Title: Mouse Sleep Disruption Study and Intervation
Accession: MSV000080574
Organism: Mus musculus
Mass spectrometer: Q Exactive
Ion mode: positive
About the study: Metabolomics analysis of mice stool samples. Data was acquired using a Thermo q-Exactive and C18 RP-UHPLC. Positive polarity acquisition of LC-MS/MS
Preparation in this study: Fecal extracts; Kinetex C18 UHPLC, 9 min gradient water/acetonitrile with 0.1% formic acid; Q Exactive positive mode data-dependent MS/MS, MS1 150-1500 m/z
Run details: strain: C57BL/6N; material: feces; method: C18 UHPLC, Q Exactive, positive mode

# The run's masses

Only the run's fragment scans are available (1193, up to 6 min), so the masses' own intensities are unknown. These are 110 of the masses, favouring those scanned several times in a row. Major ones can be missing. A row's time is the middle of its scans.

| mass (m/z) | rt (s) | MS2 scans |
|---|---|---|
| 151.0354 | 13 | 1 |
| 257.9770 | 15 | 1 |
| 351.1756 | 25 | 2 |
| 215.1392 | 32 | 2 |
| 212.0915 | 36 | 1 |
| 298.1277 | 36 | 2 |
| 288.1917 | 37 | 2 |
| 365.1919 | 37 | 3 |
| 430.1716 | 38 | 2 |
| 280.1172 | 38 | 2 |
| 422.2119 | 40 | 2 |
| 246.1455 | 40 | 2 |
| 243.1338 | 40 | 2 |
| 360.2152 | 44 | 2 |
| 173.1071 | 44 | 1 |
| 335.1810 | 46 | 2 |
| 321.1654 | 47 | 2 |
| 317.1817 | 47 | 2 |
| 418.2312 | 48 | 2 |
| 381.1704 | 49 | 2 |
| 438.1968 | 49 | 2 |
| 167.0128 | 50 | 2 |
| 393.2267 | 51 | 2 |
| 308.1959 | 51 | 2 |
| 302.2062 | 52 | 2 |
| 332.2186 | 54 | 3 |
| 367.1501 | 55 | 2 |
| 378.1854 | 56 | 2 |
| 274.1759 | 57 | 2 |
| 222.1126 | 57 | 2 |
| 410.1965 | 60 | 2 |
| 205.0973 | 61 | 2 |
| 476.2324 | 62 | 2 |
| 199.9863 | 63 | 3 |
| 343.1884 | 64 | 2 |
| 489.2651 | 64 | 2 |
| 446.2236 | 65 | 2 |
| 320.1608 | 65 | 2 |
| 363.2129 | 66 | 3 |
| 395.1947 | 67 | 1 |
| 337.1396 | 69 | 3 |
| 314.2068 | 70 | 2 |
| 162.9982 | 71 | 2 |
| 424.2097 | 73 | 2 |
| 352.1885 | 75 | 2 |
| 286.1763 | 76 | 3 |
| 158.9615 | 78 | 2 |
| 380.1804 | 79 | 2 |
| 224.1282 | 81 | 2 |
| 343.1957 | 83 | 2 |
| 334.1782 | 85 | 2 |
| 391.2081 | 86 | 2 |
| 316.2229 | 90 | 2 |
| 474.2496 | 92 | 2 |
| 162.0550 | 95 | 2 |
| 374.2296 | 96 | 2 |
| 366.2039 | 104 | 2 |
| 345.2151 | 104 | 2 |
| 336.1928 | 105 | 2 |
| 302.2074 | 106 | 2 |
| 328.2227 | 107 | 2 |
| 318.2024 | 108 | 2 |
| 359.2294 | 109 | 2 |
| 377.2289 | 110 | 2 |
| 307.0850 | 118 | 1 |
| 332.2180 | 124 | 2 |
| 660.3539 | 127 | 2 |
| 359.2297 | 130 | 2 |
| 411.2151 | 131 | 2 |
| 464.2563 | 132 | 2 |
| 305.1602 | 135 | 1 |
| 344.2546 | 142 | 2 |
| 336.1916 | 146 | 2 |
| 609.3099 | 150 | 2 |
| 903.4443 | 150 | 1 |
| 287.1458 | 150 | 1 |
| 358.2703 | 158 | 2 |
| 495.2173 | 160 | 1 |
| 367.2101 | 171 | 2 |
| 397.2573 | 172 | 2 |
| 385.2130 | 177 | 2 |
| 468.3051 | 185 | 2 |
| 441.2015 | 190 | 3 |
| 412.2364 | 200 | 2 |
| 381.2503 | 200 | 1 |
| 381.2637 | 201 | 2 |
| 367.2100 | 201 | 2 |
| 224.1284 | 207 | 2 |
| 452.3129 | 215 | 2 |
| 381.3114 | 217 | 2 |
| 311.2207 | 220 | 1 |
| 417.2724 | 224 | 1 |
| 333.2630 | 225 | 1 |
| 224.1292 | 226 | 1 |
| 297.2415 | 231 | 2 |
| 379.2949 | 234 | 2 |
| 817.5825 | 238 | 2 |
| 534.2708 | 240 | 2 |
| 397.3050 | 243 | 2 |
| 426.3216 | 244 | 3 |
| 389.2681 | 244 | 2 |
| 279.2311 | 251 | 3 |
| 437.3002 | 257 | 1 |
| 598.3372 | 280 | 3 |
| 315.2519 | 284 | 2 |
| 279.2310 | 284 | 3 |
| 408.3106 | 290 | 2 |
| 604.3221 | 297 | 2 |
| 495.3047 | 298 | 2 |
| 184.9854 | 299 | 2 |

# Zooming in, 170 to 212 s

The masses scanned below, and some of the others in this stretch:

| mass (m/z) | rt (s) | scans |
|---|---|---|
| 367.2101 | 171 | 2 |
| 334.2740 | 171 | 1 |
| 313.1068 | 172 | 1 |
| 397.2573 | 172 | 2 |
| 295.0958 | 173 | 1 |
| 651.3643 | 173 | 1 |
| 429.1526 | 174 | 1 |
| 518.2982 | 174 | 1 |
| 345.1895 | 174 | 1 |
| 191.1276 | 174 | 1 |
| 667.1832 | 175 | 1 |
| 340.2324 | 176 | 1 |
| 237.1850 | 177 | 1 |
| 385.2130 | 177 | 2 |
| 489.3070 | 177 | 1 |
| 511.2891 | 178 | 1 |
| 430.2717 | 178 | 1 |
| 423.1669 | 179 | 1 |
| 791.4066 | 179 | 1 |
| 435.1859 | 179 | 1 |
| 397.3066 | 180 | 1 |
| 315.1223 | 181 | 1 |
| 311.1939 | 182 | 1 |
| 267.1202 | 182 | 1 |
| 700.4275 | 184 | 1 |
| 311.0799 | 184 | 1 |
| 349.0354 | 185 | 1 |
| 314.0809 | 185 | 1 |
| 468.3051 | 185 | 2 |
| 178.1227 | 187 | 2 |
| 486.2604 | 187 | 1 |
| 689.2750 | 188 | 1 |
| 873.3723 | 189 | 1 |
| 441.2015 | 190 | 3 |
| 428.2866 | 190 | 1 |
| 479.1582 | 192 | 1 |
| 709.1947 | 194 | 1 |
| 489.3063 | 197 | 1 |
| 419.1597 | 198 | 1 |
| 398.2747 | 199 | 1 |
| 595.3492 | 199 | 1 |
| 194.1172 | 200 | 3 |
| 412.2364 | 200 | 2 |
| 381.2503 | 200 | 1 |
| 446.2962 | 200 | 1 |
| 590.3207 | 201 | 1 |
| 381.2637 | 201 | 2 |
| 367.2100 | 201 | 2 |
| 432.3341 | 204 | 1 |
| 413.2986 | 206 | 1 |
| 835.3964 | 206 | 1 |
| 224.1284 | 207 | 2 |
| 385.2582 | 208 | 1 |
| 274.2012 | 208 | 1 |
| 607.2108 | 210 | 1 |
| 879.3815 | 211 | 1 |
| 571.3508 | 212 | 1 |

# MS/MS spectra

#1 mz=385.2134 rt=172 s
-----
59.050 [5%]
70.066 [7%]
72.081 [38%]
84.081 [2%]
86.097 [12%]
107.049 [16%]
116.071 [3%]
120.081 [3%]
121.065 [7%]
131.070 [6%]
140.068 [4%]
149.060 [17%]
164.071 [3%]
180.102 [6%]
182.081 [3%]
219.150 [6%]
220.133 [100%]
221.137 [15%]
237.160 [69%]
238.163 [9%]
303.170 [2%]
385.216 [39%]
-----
Ion formula C22H29N2O4+; adduct and structure open. A better scan would help confirm this.
Peaks:
  59.050 = C3H7O+
  70.066 = C4H8N+
  72.081 = C4H10N+
  86.097 = C5H12N+
  107.049 = C7H7O+
  121.065 = C8H9O+
  131.070 = C6H11O3+
  149.060 = C9H9O2+
  180.102 = C10H14NO2+
  219.150 = C13H19N2O+ loss of C9H10O3
  220.133 = C13H18NO2+ loss of C9H11NO2
  237.160 = C13H21N2O2+ loss of C9H8O2
  385.216 = precursor

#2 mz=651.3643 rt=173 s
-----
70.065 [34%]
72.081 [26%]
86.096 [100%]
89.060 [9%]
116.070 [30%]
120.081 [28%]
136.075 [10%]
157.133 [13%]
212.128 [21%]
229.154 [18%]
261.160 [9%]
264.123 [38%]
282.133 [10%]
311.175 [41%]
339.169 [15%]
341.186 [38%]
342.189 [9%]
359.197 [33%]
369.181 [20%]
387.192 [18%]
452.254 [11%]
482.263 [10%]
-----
Best ion formula, uncertain: C32H51N4O10+.
Peaks:
  70.065 = C4H8N+
  72.081 = C4H10N+
  86.096 = C5H12N+
  89.060 = C4H9O2+
  116.070 = C5H10NO2+
  120.081 = C8H10N+
  136.075 = C8H10NO+
  157.133 = C8H17N2O+
  212.128 = C11H18NO3+
  229.154 = C11H21N2O3+
  261.160 = C15H21N2O2+
  264.123 = C14H18NO4+
  282.133 = C14H20NO5+
  311.175 = C19H23N2O2+
  339.169 = C20H23N2O3+
  341.186 = C20H25N2O3+
  359.197 = C20H27N2O4+
  369.181 = C21H25N2O4+
  387.192 = C21H27N2O5+

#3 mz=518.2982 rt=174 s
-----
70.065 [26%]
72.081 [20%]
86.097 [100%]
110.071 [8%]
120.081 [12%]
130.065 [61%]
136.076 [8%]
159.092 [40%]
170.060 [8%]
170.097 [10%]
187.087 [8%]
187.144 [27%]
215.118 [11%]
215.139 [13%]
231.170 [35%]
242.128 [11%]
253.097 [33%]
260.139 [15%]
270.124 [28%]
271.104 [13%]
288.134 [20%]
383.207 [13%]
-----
Fragments with one fitting formula: 170.097 C12H12N+, 159.092 C10H11N2+, 130.065 C9H8N+, 120.081 C8H10N+, 86.097 C5H12N+, 72.081 C4H10N+, 70.065 C4H8N+. Commonly read as 159.092 (tryptophan immonium), 130.065 (indole methylene), 86.097 (leucine or isoleucine immonium), though other structures fit. No formula scored well. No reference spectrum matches.

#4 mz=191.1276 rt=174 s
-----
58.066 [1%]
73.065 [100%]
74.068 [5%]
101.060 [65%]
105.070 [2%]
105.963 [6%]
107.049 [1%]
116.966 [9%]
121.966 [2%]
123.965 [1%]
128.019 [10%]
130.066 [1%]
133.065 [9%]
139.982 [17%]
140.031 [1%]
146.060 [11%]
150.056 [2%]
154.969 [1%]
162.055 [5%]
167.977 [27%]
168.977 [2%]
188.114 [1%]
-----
C9H19O4+; most likely C9H18O4 as [M+H]+. No structure assigned.
Peaks:
  73.065 = C4H9O+ loss of C5H10O3
  101.060 = C5H9O2+ loss of C4H10O2
Ranked candidates for C9H18O4 [M+H]+:
  1-(1-methoxypropan-2-yloxy)propan-2-yl acetate, COCC(C)OCC(C)OC(C)=O 24%
  other 76%

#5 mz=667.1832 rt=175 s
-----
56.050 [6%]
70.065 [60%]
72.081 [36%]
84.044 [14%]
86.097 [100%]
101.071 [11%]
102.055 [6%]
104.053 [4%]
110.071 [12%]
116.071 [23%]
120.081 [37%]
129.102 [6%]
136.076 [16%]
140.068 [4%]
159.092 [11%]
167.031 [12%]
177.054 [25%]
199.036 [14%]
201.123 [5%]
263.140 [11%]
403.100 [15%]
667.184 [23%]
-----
Fragments with one fitting formula: 120.081 C8H10N+, 116.071 C5H10NO2+, 102.055 C4H8NO2+, 101.071 C4H9N2O+, 86.097 C5H12N+, 84.044 C4H6NO+, 72.081 C4H10N+, 70.065 C4H8N+, 56.050 C3H6N+. Commonly read as 120.081 (phenylalanine immonium), 86.097 (leucine or isoleucine immonium), 70.065 (proline immonium), though other structures fit. No formula scored well. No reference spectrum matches.

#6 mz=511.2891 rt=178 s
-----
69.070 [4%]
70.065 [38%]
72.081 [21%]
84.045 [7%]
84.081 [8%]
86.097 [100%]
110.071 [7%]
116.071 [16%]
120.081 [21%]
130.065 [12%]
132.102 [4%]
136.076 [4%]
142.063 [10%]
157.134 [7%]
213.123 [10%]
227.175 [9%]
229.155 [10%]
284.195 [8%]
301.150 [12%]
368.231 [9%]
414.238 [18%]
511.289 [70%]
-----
Best ion formula, uncertain: C26H40N4NaO5+.
Peaks:
  69.070 = C5H9+
  70.065 = C4H8N+
  72.081 = C4H10N+
  84.045 = C4H6NO+
  84.081 = C5H10N+
  86.097 = C5H12N+
  110.071 = C5H8N3+
  116.071 = C5H10NO2+
  120.081 = C8H10N+
  130.065 = C9H8N+
  132.102 = C6H14NO2+
  136.076 = C8H10NO+
  142.063 = C8H9NNa+
  157.134 = C8H17N2O+
  213.123 = C10H17N2O3+
  229.155 = C11H21N2O3+
  511.289 = precursor

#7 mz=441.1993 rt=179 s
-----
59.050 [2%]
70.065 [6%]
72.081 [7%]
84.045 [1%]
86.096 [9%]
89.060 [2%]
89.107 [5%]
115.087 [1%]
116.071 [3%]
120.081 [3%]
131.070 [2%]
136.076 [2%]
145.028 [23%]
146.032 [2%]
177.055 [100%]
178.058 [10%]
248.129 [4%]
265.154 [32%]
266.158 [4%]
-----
Level 3: C24H28N2O6 | [M+H]+ | Diferuloyl putrescine or isomer | C(CCCNC(=O)C=Cc1ccc(O)c(OC)c1)NC(=O)C=Cc1ccc(O)c(OC)c1. Belongs to Benzenoids / Phenols.
Peaks:
  115.087 = C5H11N2O+
  145.028 = C9H5O2+
  177.055 = C10H9O3+
  248.129 = C14H18NO3+ loss of C10H11NO3
  265.154 = C14H21N2O3+ loss of C10H8O3

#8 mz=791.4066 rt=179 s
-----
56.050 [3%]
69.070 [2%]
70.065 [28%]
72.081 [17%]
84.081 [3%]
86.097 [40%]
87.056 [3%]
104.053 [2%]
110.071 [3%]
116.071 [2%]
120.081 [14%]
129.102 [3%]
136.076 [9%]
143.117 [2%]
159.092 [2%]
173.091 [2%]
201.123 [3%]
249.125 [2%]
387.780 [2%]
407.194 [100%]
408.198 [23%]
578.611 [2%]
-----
Fragments with one fitting formula: 120.081 C8H10N+, 86.097 C5H12N+, 72.081 C4H10N+, 70.065 C4H8N+. Commonly read as 86.097 (leucine or isoleucine immonium), 70.065 (proline immonium), though other structures fit. No formula scored well. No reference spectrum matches.

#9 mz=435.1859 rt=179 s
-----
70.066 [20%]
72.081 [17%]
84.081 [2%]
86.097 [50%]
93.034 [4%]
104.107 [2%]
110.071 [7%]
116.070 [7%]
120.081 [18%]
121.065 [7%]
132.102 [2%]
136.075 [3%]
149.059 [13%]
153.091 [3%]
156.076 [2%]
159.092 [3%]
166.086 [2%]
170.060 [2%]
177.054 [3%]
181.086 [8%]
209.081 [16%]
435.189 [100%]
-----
C23H28N2NaO5+; most likely C23H28N2O5 as [M+Na]+. No structure assigned. This ion alone may not settle the call.
Peaks:
  70.066 = C4H8N+
  72.081 = C4H10N+
  84.081 = C5H10N+
  86.097 = C5H12N+
  93.034 = C6H5O+
  104.107 = C5H14NO+
  116.070 = C5H10NO2+
  120.081 = C8H10N+
  121.065 = C8H9O+
  132.102 = C6H14NO2+
  136.075 = C8H10NO+
  149.059 = C9H9O2+
  153.091 = C9H13O2+
  159.092 = C10H11N2+
  166.086 = C9H12NO2+
  170.060 = C11H8NO+
  177.054 = C10H9O3+
  181.086 = C10H13O3+
  209.081 = C11H13O4+
  435.189 = precursor

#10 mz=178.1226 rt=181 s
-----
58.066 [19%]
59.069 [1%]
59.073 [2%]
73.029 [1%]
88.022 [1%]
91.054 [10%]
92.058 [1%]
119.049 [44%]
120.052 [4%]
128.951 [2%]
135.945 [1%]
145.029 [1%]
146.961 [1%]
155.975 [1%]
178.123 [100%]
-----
Ion formula C11H16NO+; adduct and structure open. Likely class: Benzene and substituted derivatives.
Peaks:
  58.066 = C3H8N+ loss of C8H8O
  91.054 = C7H7+ loss of C4H9NO
  119.049 = C8H7O+ loss of C3H9N
  178.123 = precursor
Ranked candidates for C11H16NO [M]+:
  (3-formylphenyl)methyl-trimethylazanium, C[N+](C)(C)Cc1cccc(C=O)c1 34%
  (2-formylphenyl)methyl-trimethylazanium, C[N+](C)(C)Cc1ccccc1C=O 27%
  trimethyl(phenacyl)azanium, C[N+](C)(C)CC(=O)c1ccccc1 16%
  (4-formylphenyl)methyl-trimethylazanium, C[N+](C)(C)Cc1ccc(C=O)cc1 4%
  other 19%

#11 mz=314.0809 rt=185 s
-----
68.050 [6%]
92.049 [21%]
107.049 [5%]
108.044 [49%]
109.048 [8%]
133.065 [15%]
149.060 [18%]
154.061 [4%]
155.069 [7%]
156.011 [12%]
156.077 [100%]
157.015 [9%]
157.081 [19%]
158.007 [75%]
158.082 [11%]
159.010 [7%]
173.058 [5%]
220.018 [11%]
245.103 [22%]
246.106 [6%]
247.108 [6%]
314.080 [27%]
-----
Fragments with one fitting formula: 158.082 C7H12NO3+, 92.049 C6H6N+, 68.050 C4H6N+. Candidate ion formulas, none certain: C12H16N3O5S+, score 0.17. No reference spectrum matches.

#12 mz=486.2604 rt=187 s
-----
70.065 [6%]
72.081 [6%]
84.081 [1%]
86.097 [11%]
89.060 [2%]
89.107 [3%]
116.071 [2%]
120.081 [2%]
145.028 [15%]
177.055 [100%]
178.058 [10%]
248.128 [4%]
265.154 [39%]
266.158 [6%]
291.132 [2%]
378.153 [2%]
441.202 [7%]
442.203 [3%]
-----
Best ion formula, uncertain: C26H36N3O6+. This ion alone may not settle the call.
Peaks:
  70.065 = C4H8N+
  72.081 = C4H10N+
  86.097 = C5H12N+
  145.028 = C9H5O2+
  177.055 = C10H9O3+
  265.154 = C14H21N2O3+
  441.202 = C24H29N2O6+ loss of C2H7N

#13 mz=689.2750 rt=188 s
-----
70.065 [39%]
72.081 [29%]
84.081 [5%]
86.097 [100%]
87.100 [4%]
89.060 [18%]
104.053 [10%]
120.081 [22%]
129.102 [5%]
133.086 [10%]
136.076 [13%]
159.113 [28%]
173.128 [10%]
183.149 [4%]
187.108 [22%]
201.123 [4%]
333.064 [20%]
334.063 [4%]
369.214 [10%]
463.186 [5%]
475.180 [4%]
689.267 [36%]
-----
Fragments with one fitting formula: 120.081 C8H10N+, 89.060 C4H9O2+, 86.097 C5H12N+, 84.081 C5H10N+, 72.081 C4H10N+, 70.065 C4H8N+. Commonly read as 120.081 (phenylalanine immonium), 89.060 (polyethylene glycol unit), 86.097 (leucine or isoleucine immonium), though other structures fit. Candidate ion formulas, none certain: C30H45N2O16+, score 0.09. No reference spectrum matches.

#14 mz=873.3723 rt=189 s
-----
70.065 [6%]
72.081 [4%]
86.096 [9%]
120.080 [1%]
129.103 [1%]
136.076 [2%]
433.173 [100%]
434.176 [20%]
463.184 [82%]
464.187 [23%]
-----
Fragments with one fitting formula: 86.096 C5H12N+, 70.065 C4H8N+. No formula scored well. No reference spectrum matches.

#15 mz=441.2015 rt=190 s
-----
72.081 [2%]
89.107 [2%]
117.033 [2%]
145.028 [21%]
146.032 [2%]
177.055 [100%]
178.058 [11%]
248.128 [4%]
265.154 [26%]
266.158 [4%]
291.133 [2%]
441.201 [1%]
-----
Neutral formula C24H28N2O6 ([M+H]+); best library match Diferuloyl putrescine, SMILES COc1cc(C=CC(=O)NCCCCNC(=O)C=Cc2ccc(O)c(OC)c2)ccc1O. Class: Benzenoids / Phenols.
Peaks:
  117.033 = C8H5O+
  145.028 = C9H5O2+
  177.055 = C10H9O3+ feruloyl acylium
  248.128 = C14H18NO3+ loss of C10H11NO3
  265.154 = C14H21N2O3+ loss of C10H8O3
  291.133 = C15H19N2O4+ loss of C9H10O2
  441.201 = precursor

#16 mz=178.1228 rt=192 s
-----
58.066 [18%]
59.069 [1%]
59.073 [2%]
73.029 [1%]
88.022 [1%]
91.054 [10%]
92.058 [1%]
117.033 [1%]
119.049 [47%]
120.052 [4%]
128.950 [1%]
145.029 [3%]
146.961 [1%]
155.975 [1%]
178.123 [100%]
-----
Ion formula C11H16NO+; adduct and structure open. Likely class: Benzene and substituted derivatives.
Peaks:
  58.066 = C3H8N+ loss of C8H8O
  91.054 = C7H7+ loss of C4H9NO
  119.049 = C8H7O+ loss of C3H9N
  178.123 = precursor
Ranked candidates for C11H16NO [M]+:
  (3-formylphenyl)methyl-trimethylazanium, C[N+](C)(C)Cc1cccc(C=O)c1 34%
  (2-formylphenyl)methyl-trimethylazanium, C[N+](C)(C)Cc1ccccc1C=O 27%
  trimethyl(phenacyl)azanium, C[N+](C)(C)CC(=O)c1ccccc1 16%
  (4-formylphenyl)methyl-trimethylazanium, C[N+](C)(C)Cc1ccc(C=O)cc1 4%
  other 19%

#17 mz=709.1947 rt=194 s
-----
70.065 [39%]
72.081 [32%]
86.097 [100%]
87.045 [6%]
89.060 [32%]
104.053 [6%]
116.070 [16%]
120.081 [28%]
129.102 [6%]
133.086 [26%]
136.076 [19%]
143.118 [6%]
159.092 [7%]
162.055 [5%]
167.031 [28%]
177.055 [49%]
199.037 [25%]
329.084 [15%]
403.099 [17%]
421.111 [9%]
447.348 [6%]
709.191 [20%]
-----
Fragments with one fitting formula: 120.081 C8H10N+, 116.070 C5H10NO2+, 89.060 C4H9O2+, 87.045 C4H7O2+, 86.097 C5H12N+, 72.081 C4H10N+, 70.065 C4H8N+. Commonly read as 120.081 (phenylalanine immonium), 89.060 (polyethylene glycol unit), 86.097 (leucine or isoleucine immonium), though other structures fit. No formula scored well. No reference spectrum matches.

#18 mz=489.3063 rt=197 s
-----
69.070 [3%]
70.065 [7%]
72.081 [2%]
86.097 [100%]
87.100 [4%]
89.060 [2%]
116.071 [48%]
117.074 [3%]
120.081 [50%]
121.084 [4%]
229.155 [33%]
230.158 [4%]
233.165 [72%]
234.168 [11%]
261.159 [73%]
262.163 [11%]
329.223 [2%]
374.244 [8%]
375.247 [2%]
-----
C26H41N4O5+; most likely C26H40N4O5 as [M+H]+. No structure assigned. Likely class: Polypeptides.
Peaks:
  70.065 = C4H8N+
  86.097 = C5H12N+
  116.071 = C5H10NO2+
  120.081 = C8H10N+
  229.155 = C11H21N2O3+
  233.165 = C14H21N2O+
  261.159 = C15H21N2O2+
  374.244 = C21H32N3O3+ loss of C5H9NO2
Ranked candidates for C26H40N4O5 [M+H]+:
  CCC(C)C(N)C(=O)NC(Cc1ccccc1)C(=O)NC(C(=O)N1CCCC1C(=O)O)C(C)CC (in silico) 9%
  CCC(C)C(N)C(=O)NC(Cc1ccccc1)C(=O)NC(CC(C)C)C(=O)N1CCCC1C(=O)O (in silico) 3%
  CCC(C)C(NC(=O)C(Cc1ccccc1)NC(=O)C(N)CC(C)C)C(=O)N1CCCC1C(=O)O (in silico) 3%
  other 85%

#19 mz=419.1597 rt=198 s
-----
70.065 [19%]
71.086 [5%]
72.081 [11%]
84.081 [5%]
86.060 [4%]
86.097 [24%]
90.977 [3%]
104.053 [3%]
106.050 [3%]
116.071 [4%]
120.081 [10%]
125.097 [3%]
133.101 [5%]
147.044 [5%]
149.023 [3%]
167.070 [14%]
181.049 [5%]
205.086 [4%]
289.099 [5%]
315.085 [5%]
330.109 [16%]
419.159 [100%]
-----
Fragments with one fitting formula: 133.101 C10H13+, 125.097 C8H13O+, 120.081 C8H10N+, 116.071 C5H10NO2+, 106.050 C3H8NO3+, 86.097 C5H12N+, 86.060 C4H8NO+, 84.081 C5H10N+, 72.081 C4H10N+, 71.086 C5H11+, 70.065 C4H8N+. Commonly read as 120.081 (phenylalanine immonium), 86.097 (leucine or isoleucine immonium), 84.081 (lysine or pipecolate immonium), though other structures fit. No formula scored well. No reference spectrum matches.

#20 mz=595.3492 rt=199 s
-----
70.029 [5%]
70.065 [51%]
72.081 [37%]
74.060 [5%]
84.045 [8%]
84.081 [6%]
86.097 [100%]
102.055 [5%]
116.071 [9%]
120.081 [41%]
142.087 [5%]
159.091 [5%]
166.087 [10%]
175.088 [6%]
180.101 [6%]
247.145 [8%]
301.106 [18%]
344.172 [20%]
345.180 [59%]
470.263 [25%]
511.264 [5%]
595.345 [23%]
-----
Best ion formula, uncertain: C31H48N4NaO6+. This ion alone may not settle the call.
Peaks:
  70.029 = C3H4NO+
  70.065 = C4H8N+
  72.081 = C4H10N+
  74.060 = C3H8NO+
  84.045 = C4H6NO+
  84.081 = C5H10N+
  86.097 = C5H12N+
  102.055 = C4H8NO2+
  116.071 = C5H10NO2+
  120.081 = C8H10N+
  142.087 = C7H12NO2+
  159.091 = C10H11N2+
  166.087 = C9H12NO2+
  175.088 = C10H11N2O+
  180.101 = C10H14NO2+
  344.172 = C20H23N3NaO+
  595.345 = precursor

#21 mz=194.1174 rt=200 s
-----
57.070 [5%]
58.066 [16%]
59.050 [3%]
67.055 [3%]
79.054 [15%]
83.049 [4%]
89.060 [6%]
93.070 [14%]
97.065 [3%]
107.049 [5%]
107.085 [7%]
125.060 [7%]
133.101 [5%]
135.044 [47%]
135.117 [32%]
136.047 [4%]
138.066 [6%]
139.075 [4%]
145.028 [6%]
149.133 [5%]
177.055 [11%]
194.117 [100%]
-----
Ion formula C11H16NO2+; adduct and structure open.
Peaks:
  57.070 = C4H9+ loss of C7H7NO2
  58.066 = C3H8N+ loss of C8H8O2
  59.050 = C3H7O+ loss of C8H9NO
  67.055 = C5H7+ loss of C6H9NO2
  79.054 = C6H7+ loss of C5H9NO2
  83.049 = C5H7O+ loss of C6H9NO
  93.070 = C7H9+ loss of C4H7NO2
  97.065 = C6H9O+ loss of C5H7NO
  107.049 = C7H7O+ loss of C4H9NO
  107.085 = C8H11+ loss of C3H5NO2
  125.060 = C7H9O2+ loss of C4H7N
  133.101 = C10H13+ loss of CH3NO2
  135.044 = C8H7O2+ loss of C3H9N
  135.117 = C10H15+ loss of CHNO2
  139.075 = C8H11O2+ loss of C3H5N
  194.117 = precursor

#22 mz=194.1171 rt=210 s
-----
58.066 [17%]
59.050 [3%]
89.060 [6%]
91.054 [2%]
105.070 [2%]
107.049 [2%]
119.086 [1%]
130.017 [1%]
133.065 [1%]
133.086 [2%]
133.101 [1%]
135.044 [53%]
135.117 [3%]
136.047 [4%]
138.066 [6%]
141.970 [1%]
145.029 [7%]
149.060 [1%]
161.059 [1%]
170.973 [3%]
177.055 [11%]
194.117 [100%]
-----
Ion formula C11H16NO2+; adduct and structure open.
Peaks:
  58.066 = C3H8N+ loss of C8H8O2
  59.050 = C3H7O+ loss of C8H9NO
  107.049 = C7H7O+ loss of C4H9NO
  135.044 = C8H7O2+ loss of C3H9N
  135.117 = C10H15+ loss of CHNO2
  194.117 = precursor
Ranked candidates for C11H16NO2 [M]+:
  (4-carboxyphenyl)methyl-trimethylazanium, C[N+](C)(C)Cc1ccc(C(=O)O)cc1 15%
  other 85%

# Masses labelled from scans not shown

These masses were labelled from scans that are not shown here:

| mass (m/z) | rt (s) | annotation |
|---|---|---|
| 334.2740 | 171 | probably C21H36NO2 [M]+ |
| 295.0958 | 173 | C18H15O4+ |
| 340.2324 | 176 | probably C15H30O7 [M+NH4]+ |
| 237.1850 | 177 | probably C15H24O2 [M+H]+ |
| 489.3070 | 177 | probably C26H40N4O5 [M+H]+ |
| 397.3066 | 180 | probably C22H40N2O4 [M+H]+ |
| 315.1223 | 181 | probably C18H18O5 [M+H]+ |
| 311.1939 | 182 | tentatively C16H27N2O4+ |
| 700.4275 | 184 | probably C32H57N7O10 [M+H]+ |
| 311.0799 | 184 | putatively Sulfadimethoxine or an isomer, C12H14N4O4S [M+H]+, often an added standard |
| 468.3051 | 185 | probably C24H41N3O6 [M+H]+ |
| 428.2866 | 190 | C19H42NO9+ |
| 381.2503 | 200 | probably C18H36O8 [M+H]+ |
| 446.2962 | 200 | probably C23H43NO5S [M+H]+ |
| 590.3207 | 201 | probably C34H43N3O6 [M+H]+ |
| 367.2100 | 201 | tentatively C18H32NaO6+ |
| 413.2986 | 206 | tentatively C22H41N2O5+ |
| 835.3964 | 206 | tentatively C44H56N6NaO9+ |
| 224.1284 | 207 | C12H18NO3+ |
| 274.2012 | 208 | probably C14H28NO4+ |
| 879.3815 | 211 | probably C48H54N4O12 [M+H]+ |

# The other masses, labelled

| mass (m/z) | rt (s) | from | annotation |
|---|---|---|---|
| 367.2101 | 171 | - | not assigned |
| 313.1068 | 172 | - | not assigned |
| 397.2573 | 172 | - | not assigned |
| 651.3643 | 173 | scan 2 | tentatively C32H51N4O10+ |
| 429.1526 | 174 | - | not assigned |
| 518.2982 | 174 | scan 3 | not assigned |
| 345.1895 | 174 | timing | probably [M+Na]+ of the molecule that gives 340.2324 (C15H30O7) |
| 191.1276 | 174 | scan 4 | probably C9H18O4 [M+H]+ |
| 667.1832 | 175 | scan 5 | not assigned |
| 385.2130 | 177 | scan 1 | probably C22H29N2O4+ |
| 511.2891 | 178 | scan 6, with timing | probably [M+Na]+ of the molecule that gives 489.3070 (C26H40N4O5) |
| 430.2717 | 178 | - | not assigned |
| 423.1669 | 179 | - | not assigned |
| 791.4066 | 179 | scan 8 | not assigned |
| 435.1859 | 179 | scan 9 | probably C23H28N2O5 [M+Na]+ |
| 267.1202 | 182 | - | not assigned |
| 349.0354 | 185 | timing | probably [M+K]+ of the molecule that gives 311.0799 (putatively Sulfadimethoxine or an isomer), often an added standard |
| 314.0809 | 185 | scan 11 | not assigned |
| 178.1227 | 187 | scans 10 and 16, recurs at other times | C11H16NO+ (perhaps background, or a peak's tail) |
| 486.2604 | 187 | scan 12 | tentatively C26H36N3O6+ |
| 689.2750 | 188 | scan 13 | not assigned |
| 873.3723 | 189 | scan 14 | not assigned |
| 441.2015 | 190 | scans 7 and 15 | putatively Diferuloyl putrescine, C24H28N2O6 [M+H]+ |
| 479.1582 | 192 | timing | probably [M+K]+ of the molecule that gives 441.2015 (putatively Diferuloyl putrescine) |
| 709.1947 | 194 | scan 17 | not assigned |
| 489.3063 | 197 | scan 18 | probably C26H40N4O5 [M+H]+ |
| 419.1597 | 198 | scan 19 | not assigned |
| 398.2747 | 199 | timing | probably [M+NH4]+ of the molecule that gives 381.2503 (C18H36O8) |
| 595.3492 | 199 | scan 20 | tentatively C31H48N4NaO6+ |
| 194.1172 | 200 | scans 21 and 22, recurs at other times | C11H16NO2+ (perhaps background, or a peak's tail) |
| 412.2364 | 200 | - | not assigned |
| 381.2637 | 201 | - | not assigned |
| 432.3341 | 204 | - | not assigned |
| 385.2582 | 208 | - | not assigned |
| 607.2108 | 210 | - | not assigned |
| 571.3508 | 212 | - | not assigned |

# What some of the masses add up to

- At 176 s, 2 masses probably come from one molecule, C15H30O7: 340.2324 [M+NH4]+ and 345.1895 [M+Na]+.
- At 177 s, 2 masses probably come from one molecule, C26H40N4O5: 489.3070 [M+H]+ and 511.2891 [M+Na]+.
- At 184 s, 2 masses probably come from one molecule, putatively Sulfadimethoxine or an isomer (C12H14N4O4S), often an added standard: 311.0799 [M+H]+ and 349.0354 [M+K]+.
- At 190 s, 2 masses probably come from one molecule, putatively Diferuloyl putrescine (C24H28N2O6): 441.2015 [M+H]+ and 479.1582 [M+K]+.
- At 200 s, 2 masses probably come from one molecule, C18H36O8: 381.2503 [M+H]+ and 398.2747 [M+NH4]+.